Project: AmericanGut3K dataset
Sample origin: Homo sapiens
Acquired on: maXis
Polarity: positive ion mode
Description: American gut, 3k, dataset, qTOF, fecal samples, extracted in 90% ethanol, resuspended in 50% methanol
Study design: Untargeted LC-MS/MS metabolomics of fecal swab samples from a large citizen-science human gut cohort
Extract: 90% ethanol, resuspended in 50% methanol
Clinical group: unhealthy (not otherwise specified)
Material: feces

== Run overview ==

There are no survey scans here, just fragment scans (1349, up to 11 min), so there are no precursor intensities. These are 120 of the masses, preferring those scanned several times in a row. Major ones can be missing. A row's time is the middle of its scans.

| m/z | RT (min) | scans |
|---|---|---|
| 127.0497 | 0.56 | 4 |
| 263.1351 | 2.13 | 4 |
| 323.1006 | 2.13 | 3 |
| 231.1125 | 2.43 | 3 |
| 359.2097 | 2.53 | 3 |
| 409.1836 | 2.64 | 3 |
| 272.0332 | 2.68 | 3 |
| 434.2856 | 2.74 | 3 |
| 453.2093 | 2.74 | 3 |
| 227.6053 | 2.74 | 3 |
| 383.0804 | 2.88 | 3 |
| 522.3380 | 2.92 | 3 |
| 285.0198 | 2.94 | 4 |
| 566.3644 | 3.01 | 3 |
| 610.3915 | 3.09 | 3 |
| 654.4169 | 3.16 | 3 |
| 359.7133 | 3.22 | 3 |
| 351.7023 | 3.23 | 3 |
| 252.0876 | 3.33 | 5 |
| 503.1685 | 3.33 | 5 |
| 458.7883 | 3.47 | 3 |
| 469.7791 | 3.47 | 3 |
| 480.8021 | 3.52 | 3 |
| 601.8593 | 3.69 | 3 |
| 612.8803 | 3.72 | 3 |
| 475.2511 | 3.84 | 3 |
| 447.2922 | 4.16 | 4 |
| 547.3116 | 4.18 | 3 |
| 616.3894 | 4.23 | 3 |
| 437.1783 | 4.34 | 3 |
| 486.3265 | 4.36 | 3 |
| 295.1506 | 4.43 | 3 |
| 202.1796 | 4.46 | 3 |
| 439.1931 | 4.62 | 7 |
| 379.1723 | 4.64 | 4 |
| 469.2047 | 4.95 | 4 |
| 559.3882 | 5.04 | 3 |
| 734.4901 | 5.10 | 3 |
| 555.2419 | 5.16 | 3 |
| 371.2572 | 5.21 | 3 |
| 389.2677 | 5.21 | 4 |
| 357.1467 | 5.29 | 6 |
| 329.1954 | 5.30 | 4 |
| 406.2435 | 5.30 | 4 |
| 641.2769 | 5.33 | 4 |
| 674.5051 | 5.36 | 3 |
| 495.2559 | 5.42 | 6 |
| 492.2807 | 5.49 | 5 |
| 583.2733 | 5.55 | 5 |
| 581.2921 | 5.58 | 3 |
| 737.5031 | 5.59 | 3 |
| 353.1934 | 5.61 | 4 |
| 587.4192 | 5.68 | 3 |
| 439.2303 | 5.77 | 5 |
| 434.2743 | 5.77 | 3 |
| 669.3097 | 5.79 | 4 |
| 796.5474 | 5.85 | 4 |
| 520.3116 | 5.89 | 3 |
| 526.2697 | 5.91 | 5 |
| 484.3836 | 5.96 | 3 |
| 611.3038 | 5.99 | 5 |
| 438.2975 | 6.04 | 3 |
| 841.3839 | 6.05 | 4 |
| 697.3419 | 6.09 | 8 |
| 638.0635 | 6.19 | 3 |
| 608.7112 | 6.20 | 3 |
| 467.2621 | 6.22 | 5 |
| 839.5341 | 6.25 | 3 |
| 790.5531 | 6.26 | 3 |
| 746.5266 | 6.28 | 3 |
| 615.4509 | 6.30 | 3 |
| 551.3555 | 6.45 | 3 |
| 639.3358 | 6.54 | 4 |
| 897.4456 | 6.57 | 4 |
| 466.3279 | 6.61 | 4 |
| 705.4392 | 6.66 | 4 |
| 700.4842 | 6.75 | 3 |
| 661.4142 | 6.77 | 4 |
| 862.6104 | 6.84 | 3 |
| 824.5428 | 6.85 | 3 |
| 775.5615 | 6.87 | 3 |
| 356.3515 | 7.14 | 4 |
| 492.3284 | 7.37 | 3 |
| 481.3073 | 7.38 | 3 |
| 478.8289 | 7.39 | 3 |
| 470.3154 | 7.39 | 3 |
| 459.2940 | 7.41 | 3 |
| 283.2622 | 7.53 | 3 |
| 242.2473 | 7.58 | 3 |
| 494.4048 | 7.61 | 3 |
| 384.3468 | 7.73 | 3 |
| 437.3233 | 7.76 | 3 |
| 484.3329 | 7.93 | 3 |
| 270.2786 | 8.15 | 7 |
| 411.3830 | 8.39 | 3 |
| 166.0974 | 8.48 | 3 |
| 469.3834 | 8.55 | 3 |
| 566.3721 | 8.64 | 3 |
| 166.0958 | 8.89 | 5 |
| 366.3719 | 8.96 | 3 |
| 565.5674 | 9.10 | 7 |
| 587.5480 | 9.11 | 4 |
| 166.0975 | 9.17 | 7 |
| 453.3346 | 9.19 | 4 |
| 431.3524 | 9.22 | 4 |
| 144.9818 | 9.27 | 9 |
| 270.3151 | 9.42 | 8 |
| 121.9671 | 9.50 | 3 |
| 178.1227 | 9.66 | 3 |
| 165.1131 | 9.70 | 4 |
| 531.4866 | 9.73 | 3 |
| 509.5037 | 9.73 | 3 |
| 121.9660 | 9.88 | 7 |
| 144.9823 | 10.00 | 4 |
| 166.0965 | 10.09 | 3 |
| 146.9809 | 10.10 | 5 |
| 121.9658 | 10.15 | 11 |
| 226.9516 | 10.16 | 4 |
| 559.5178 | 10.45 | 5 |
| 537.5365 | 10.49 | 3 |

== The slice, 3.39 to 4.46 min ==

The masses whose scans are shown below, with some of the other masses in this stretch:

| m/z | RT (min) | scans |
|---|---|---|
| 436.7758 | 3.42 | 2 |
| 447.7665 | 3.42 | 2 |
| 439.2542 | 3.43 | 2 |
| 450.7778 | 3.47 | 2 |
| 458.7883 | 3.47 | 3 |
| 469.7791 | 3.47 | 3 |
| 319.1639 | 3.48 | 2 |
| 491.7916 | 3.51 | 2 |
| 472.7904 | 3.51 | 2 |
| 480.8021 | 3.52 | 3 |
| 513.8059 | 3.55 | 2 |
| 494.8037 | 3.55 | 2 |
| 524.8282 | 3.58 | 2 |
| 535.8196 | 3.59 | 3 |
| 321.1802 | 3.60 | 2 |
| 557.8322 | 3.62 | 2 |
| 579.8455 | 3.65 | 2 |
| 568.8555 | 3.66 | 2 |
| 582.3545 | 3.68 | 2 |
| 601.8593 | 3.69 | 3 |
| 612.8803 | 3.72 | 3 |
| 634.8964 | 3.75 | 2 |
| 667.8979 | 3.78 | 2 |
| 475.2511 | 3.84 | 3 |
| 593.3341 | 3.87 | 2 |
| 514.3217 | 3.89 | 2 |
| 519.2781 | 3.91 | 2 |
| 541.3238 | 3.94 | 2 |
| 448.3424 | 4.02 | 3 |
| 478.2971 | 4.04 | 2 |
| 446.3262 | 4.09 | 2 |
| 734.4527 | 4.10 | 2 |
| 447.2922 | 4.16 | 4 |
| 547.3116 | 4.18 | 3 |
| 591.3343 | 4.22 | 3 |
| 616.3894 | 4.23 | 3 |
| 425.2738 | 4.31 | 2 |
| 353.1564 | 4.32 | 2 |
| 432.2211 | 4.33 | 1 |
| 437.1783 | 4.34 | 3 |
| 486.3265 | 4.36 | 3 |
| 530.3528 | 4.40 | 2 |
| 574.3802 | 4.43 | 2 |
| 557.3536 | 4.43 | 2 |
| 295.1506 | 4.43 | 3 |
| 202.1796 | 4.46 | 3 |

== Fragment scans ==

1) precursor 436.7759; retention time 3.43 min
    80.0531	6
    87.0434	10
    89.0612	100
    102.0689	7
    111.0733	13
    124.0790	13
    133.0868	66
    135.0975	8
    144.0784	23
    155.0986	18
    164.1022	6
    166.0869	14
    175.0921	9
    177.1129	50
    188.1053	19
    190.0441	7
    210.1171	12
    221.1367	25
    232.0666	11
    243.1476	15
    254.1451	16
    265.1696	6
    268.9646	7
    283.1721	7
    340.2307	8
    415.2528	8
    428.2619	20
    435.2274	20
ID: Small ions: 166.0869 C9H12NO2+, 87.0434 C4H7O2+. No formula scored well. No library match.

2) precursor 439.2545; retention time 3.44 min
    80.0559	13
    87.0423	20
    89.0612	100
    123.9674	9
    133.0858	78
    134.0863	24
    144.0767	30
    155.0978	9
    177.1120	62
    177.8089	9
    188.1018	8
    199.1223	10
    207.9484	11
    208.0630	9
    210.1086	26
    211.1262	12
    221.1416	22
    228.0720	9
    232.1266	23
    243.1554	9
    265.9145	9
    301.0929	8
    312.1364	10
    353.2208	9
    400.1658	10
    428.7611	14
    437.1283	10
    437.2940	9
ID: Ion formula probably C20H39O10+. A better scan would help confirm this.

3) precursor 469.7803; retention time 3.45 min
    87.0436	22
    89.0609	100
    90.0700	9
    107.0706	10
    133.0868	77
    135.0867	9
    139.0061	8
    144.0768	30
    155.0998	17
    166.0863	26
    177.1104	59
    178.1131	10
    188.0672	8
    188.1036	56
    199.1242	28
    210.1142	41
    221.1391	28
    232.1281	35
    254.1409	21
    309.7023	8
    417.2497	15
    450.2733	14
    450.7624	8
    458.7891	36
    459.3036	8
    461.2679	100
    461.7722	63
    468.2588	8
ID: Small ions: 107.0706 C4H11O3+, 87.0436 C4H7O2+. No formula scored well. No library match.

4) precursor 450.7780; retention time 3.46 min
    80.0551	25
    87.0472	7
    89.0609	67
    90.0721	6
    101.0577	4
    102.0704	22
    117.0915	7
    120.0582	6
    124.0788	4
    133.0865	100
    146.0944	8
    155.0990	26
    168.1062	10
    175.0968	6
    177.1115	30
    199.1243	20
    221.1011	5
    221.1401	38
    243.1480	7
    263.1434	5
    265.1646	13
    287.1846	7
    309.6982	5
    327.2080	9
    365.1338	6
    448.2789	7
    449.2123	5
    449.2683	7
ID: Small ions: 133.0865 C6H13O3+, 117.0915 C6H13O2+. Often a marker: 133.0865 (polyethylene glycol unit); isomers are possible. No formula scored well. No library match.

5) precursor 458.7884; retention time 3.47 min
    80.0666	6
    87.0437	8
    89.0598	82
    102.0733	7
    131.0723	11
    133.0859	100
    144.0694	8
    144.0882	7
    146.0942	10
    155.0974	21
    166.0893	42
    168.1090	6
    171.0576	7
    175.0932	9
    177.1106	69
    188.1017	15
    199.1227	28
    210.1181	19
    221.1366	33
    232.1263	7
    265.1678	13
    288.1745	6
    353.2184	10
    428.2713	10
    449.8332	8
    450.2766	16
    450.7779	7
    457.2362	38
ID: Small ions: 133.0859 C6H13O3+, 89.0598 C4H9O2+, 87.0437 C4H7O2+. Often a marker: 133.0859 (polyethylene glycol unit), 89.0598 (polyethylene glycol unit); isomers are possible. No formula scored well. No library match.

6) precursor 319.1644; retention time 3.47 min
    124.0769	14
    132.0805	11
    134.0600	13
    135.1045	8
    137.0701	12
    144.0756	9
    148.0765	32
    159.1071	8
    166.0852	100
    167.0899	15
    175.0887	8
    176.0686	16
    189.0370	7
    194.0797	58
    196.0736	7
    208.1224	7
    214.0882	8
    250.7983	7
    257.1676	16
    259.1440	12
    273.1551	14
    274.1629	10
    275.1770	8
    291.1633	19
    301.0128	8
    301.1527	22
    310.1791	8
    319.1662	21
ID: Ion C17H23N2O4+, likely [M+H]+ of C17H22N2O4; structure open. (p = 0.82).
Peak formulas, by exact mass:
m/z 132.0805 C9H10N+
m/z 134.0600 C8H8NO+
m/z 137.0701 C7H9N2O+
m/z 166.0852 C9H12NO2+
m/z 194.0797 C10H12NO3+
m/z 259.1440 C15H19N2O2+ (C2H4O2 lost)
m/z 301.1527 C17H21N2O3+ (H2O lost)
m/z 319.1662 precursor

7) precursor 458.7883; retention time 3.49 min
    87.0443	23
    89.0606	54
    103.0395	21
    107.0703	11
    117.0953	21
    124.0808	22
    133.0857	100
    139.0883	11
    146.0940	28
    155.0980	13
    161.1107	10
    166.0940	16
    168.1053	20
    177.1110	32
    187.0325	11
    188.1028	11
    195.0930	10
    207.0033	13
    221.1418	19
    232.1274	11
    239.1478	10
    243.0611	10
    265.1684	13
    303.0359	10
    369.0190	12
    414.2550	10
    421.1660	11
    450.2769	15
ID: Small ions: 107.0703 C4H11O3+, 103.0395 C4H7O3+, 89.0606 C4H9O2+, 87.0443 C4H7O2+. Often a marker: 89.0606 (polyethylene glycol unit); isomers are possible. No formula scored well. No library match.

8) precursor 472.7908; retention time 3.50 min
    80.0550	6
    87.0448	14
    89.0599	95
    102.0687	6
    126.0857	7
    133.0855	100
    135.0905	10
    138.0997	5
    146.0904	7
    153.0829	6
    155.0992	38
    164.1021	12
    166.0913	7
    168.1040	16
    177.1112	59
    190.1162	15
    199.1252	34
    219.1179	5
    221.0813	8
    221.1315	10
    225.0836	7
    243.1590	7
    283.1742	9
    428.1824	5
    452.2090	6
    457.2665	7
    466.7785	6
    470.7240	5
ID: Small ions: 89.0599 C4H9O2+, 87.0448 C4H7O2+. Often a marker: 89.0599 (polyethylene glycol unit); isomers are possible. No formula scored well. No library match.

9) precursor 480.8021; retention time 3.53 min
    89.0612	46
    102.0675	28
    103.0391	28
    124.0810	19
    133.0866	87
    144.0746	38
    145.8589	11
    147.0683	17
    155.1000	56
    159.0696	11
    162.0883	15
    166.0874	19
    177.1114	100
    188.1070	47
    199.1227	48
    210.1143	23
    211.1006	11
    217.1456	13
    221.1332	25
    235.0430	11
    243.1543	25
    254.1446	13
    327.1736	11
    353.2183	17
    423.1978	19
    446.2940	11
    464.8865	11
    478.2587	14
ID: Small ions: 133.0866 C6H13O3+, 103.0391 C4H7O3+. Often a marker: 133.0866 (polyethylene glycol unit); isomers are possible. No formula scored well. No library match.

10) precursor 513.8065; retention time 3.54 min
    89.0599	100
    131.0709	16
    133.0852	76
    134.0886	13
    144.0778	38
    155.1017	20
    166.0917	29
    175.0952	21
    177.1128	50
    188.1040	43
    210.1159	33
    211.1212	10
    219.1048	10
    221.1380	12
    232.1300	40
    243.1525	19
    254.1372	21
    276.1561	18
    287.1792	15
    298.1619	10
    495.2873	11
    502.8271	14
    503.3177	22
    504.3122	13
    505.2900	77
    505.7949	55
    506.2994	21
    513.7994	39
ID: Small ions: 131.0709 C6H11O3+, 89.0599 C4H9O2+. Often a marker: 89.0599 (polyethylene glycol unit); isomers are possible. No formula scored well. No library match.

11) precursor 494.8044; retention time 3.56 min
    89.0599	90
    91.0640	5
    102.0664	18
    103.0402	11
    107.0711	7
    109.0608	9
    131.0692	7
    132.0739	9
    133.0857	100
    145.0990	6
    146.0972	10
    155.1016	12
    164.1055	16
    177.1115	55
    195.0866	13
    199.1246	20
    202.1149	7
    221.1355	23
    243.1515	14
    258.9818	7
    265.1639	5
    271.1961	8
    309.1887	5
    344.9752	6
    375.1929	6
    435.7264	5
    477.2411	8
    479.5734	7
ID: Small ions: 107.0711 C4H11O3+, 89.0599 C4H9O2+. Often a marker: 89.0599 (polyethylene glycol unit); isomers are possible. No formula scored well. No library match.

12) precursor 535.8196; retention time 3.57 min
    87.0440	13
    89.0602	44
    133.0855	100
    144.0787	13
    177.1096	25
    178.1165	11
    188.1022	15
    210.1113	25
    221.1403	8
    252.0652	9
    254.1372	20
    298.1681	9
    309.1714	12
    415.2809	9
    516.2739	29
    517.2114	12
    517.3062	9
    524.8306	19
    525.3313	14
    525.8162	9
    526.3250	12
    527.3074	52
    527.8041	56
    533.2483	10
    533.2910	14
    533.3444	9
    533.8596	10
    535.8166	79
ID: Small ions: 89.0602 C4H9O2+, 87.0440 C4H7O2+. Often a marker: 89.0602 (polyethylene glycol unit); isomers are possible. No formula scored well. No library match.

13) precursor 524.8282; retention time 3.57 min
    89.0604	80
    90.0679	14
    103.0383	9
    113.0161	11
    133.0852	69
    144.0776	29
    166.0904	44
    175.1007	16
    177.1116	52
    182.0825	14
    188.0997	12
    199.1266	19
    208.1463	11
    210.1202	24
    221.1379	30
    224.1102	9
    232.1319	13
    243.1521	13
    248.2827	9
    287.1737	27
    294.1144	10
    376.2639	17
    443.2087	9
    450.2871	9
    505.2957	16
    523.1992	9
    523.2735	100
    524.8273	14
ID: Small ions: 103.0383 C4H7O3+, 89.0604 C4H9O2+. Often a marker: 89.0604 (polyethylene glycol unit); isomers are possible. No formula scored well. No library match.

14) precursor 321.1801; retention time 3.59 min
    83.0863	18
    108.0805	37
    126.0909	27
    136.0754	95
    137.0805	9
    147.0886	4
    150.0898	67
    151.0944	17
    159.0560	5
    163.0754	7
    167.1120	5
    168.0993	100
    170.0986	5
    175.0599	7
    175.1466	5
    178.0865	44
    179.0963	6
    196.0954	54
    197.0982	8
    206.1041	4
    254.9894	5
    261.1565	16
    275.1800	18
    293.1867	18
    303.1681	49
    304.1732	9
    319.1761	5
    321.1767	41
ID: Ion C17H25N2O4+, likely [M+H]+ of C17H24N2O4; structure open. (p = 0.89).
Peak formulas, by exact mass:
m/z 83.0863 C6H11+
m/z 108.0805 C7H10N+
m/z 126.0909 C7H12NO+
m/z 136.0754 C8H10NO+
m/z 163.0754 C10H11O2+
m/z 178.0865 C10H12NO2+
m/z 196.0954 C10H14NO3+
m/z 293.1867 C16H25N2O3+ (CO lost)
m/z 303.1681 C17H23N2O3+ (H2O lost)
m/z 321.1767 precursor

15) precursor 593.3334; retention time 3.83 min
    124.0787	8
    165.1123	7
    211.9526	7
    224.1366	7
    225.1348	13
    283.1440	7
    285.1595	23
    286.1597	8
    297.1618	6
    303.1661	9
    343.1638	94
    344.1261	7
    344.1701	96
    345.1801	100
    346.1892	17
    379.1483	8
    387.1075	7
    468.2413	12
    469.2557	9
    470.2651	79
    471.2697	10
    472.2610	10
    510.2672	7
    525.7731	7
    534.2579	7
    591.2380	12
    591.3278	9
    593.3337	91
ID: Ion C33H45N4O6+, likely [M+H]+ of C33H44N4O6; structure open. (p = 1.00). Likely class: Tetrapyrroles and derivatives.
Peak formulas, by exact mass:
m/z 225.1348 C10H17N4O2+
m/z 283.1440 C17H19N2O2+
m/z 285.1595 C17H21N2O2+
m/z 286.1597 C21H20N+
m/z 297.1618 C23H21+
m/z 303.1661 C12H23N4O5+
m/z 343.1638 C19H23N2O4+
m/z 345.1801 C19H25N2O4+
m/z 346.1892 C22H24N3O+
m/z 468.2413 C30H32N2O3+•
m/z 469.2557 C28H37O6+
m/z 534.2579 C30H36N3O6+ (C3H9N lost)
Chance of each structure for C33H44N4O6 [M+H]+:
Urobilinogen, CCC1=C(C)C(Cc2[nH]c(Cc3[nH]c(CC4NC(=O)C(C)=C4CC)c(C)c3CCC(=O)O)c(CCC(=O)O)c2C)NC1=O: 44%
not listed: 56%

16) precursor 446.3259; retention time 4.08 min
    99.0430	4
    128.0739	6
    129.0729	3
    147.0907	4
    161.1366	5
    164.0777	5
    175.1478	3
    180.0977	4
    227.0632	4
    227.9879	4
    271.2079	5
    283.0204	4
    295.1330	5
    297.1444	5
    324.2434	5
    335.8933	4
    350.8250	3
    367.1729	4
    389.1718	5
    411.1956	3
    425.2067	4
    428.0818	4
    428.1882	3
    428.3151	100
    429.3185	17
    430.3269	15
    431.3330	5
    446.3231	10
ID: Composition C27H44NO4+; not identified further. (p = 0.95). Likely class: Steroids and steroid derivatives.
Peak formulas, by exact mass:
m/z 428.3151 C27H42NO3+ (H2O lost)
m/z 446.3231 precursor

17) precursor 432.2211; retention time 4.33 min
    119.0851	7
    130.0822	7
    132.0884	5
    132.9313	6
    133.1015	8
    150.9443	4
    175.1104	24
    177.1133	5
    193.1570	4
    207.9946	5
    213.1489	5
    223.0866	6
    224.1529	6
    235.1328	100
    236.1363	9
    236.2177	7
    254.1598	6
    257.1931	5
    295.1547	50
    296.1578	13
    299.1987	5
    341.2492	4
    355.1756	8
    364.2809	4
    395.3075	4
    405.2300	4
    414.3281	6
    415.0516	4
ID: Ion C20H34NO9+, likely [M+NH4]+ of C20H30O9; structure open. (p = 0.92). Likely class: Carboxylic acids and derivatives.
Peak formulas, by exact mass:
m/z 119.0851 C9H11+
m/z 133.1015 C10H13+
m/z 175.1104 C12H15O+
m/z 213.1489 C12H21O3+
m/z 235.1328 C14H19O3+
m/z 254.1598 C10H24NO6+
m/z 295.1547 C16H23O5+
m/z 355.1756 C18H27O7+ (C2H7NO2 lost)
Chance of each structure for C20H30O9 [M+NH4]+:
C=C(CCOC(C)=O)CC1CC(OC(C)=O)C(OC(C)=O)C(CCOC(C)=O)O1: 13%
CC(=O)OC(C)C(OC(C)=O)C(OC(C)=O)C(CCC1CCCC1=O)OC(C)=O (in silico): 3%
not listed: 84%

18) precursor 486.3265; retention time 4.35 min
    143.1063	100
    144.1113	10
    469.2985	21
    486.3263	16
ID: Ion C22H48NO10+, likely [M+NH4]+ of C22H44O10; structure open. (p = 0.95).
Peak formulas, by exact mass:
m/z 143.1063 C8H15O2+
m/z 469.2985 C22H45O10+ (NH3 lost)
m/z 486.3263 precursor
Chance of each structure for C22H44O10 [M+NH4]+:
CCCCCC(=O)OCCOCCOCCOCCOCCOCCOCCOCCO: 45%
not listed: 55%

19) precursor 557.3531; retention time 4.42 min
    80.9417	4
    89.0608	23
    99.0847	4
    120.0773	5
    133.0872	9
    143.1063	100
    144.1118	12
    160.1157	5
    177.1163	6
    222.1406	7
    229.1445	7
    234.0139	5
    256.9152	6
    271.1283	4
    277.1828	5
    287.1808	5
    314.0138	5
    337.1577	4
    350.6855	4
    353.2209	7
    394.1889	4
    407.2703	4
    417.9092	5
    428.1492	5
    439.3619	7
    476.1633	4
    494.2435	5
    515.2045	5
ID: Composition C26H53O12+; not identified further. (p = 0.96).
Peak formulas, by exact mass:
m/z 143.1063 C8H15O2+

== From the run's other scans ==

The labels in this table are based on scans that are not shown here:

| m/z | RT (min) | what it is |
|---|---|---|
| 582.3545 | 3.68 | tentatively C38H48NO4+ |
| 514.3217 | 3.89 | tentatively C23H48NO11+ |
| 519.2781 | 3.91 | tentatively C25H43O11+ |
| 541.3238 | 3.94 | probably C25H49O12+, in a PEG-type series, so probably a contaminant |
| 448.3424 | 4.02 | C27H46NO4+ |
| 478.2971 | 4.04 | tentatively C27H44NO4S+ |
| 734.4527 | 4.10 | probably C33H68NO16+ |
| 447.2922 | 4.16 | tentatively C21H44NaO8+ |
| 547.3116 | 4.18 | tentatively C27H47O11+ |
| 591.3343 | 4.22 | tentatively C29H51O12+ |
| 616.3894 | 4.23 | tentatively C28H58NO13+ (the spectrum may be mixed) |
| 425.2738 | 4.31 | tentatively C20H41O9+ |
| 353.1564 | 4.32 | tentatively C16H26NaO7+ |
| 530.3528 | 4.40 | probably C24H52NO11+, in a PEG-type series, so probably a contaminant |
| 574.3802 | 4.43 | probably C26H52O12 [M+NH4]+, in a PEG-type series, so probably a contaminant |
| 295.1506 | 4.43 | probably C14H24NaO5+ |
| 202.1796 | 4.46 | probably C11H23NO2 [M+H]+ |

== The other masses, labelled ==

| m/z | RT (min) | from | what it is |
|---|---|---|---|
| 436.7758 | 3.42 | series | likely a PEG-type polymer or detergent, one of a series with steps of C2H4O |
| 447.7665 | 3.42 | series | likely a PEG-type polymer or detergent, one of a series with steps of C2H4O |
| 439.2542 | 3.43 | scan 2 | tentatively C20H39O10+, in a PEG-type series, so probably a contaminant |
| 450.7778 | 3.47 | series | likely a PEG-type polymer or detergent, one of a series with steps of C2H4O |
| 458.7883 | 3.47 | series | likely a PEG-type polymer or detergent, one of a series with steps of C2H4O |
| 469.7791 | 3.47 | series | likely a PEG-type polymer or detergent, one of a series with steps of C2H4O |
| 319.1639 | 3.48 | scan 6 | probably C17H22N2O4 [M+H]+ |
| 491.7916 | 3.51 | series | likely a PEG-type polymer or detergent, one of a series with steps of C2H4O |
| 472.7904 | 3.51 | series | likely a PEG-type polymer or detergent, one of a series with steps of C2H4O |
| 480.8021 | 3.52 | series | likely a PEG-type polymer or detergent, one of a series with steps of C2H4O |
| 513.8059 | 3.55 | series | likely a PEG-type polymer or detergent, one of a series with steps of C2H4O |
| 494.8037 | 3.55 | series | likely a PEG-type polymer or detergent, one of a series with steps of C2H4O |
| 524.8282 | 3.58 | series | likely a PEG-type polymer or detergent, one of a series with steps of C2H4O |
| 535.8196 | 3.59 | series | likely a PEG-type polymer or detergent, one of a series with steps of C2H4O |
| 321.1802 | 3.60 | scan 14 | probably C17H24N2O4 [M+H]+ |
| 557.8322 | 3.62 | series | likely a PEG-type polymer or detergent, one of a series with steps of C2H4O |
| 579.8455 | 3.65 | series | likely a PEG-type polymer or detergent, one of a series with steps of C2H4O |
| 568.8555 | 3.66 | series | likely a PEG-type polymer or detergent, one of a series with steps of C2H4O |
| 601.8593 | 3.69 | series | likely a PEG-type polymer or detergent, one of a series with steps of C2H4O |
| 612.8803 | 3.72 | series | likely a PEG-type polymer or detergent, one of a series with steps of C2H4O |
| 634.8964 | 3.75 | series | likely a PEG-type polymer or detergent, one of a series with steps of C2H4O |
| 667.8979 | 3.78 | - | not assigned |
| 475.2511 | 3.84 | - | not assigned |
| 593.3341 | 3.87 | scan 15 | probably C33H44N4O6 [M+H]+ |
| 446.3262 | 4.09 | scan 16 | C27H44NO4+ |
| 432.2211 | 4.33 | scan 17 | probably C20H30O9 [M+NH4]+ |
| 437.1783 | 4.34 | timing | probably [M+Na]+ of the molecule that gives 432.2211 (C20H30O9) |
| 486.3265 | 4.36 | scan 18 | probably C22H44O10 [M+NH4]+, in a PEG-type series, so probably a contaminant |
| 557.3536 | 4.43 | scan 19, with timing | probably [M+H]+ of the molecule that gives 574.3802 (C26H52O12), in a PEG-type series, so probably a contaminant |

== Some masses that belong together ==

- At 4.33 min, 2 masses probably come from one molecule, C20H30O9: 432.2211 [M+NH4]+ and 437.1783 [M+Na]+.
- At 4.43 min, 2 masses probably come from one molecule, C26H52O12, in a PEG-type series, so probably a contaminant: 574.3802 [M+NH4]+ and 557.3536 [M+H]+.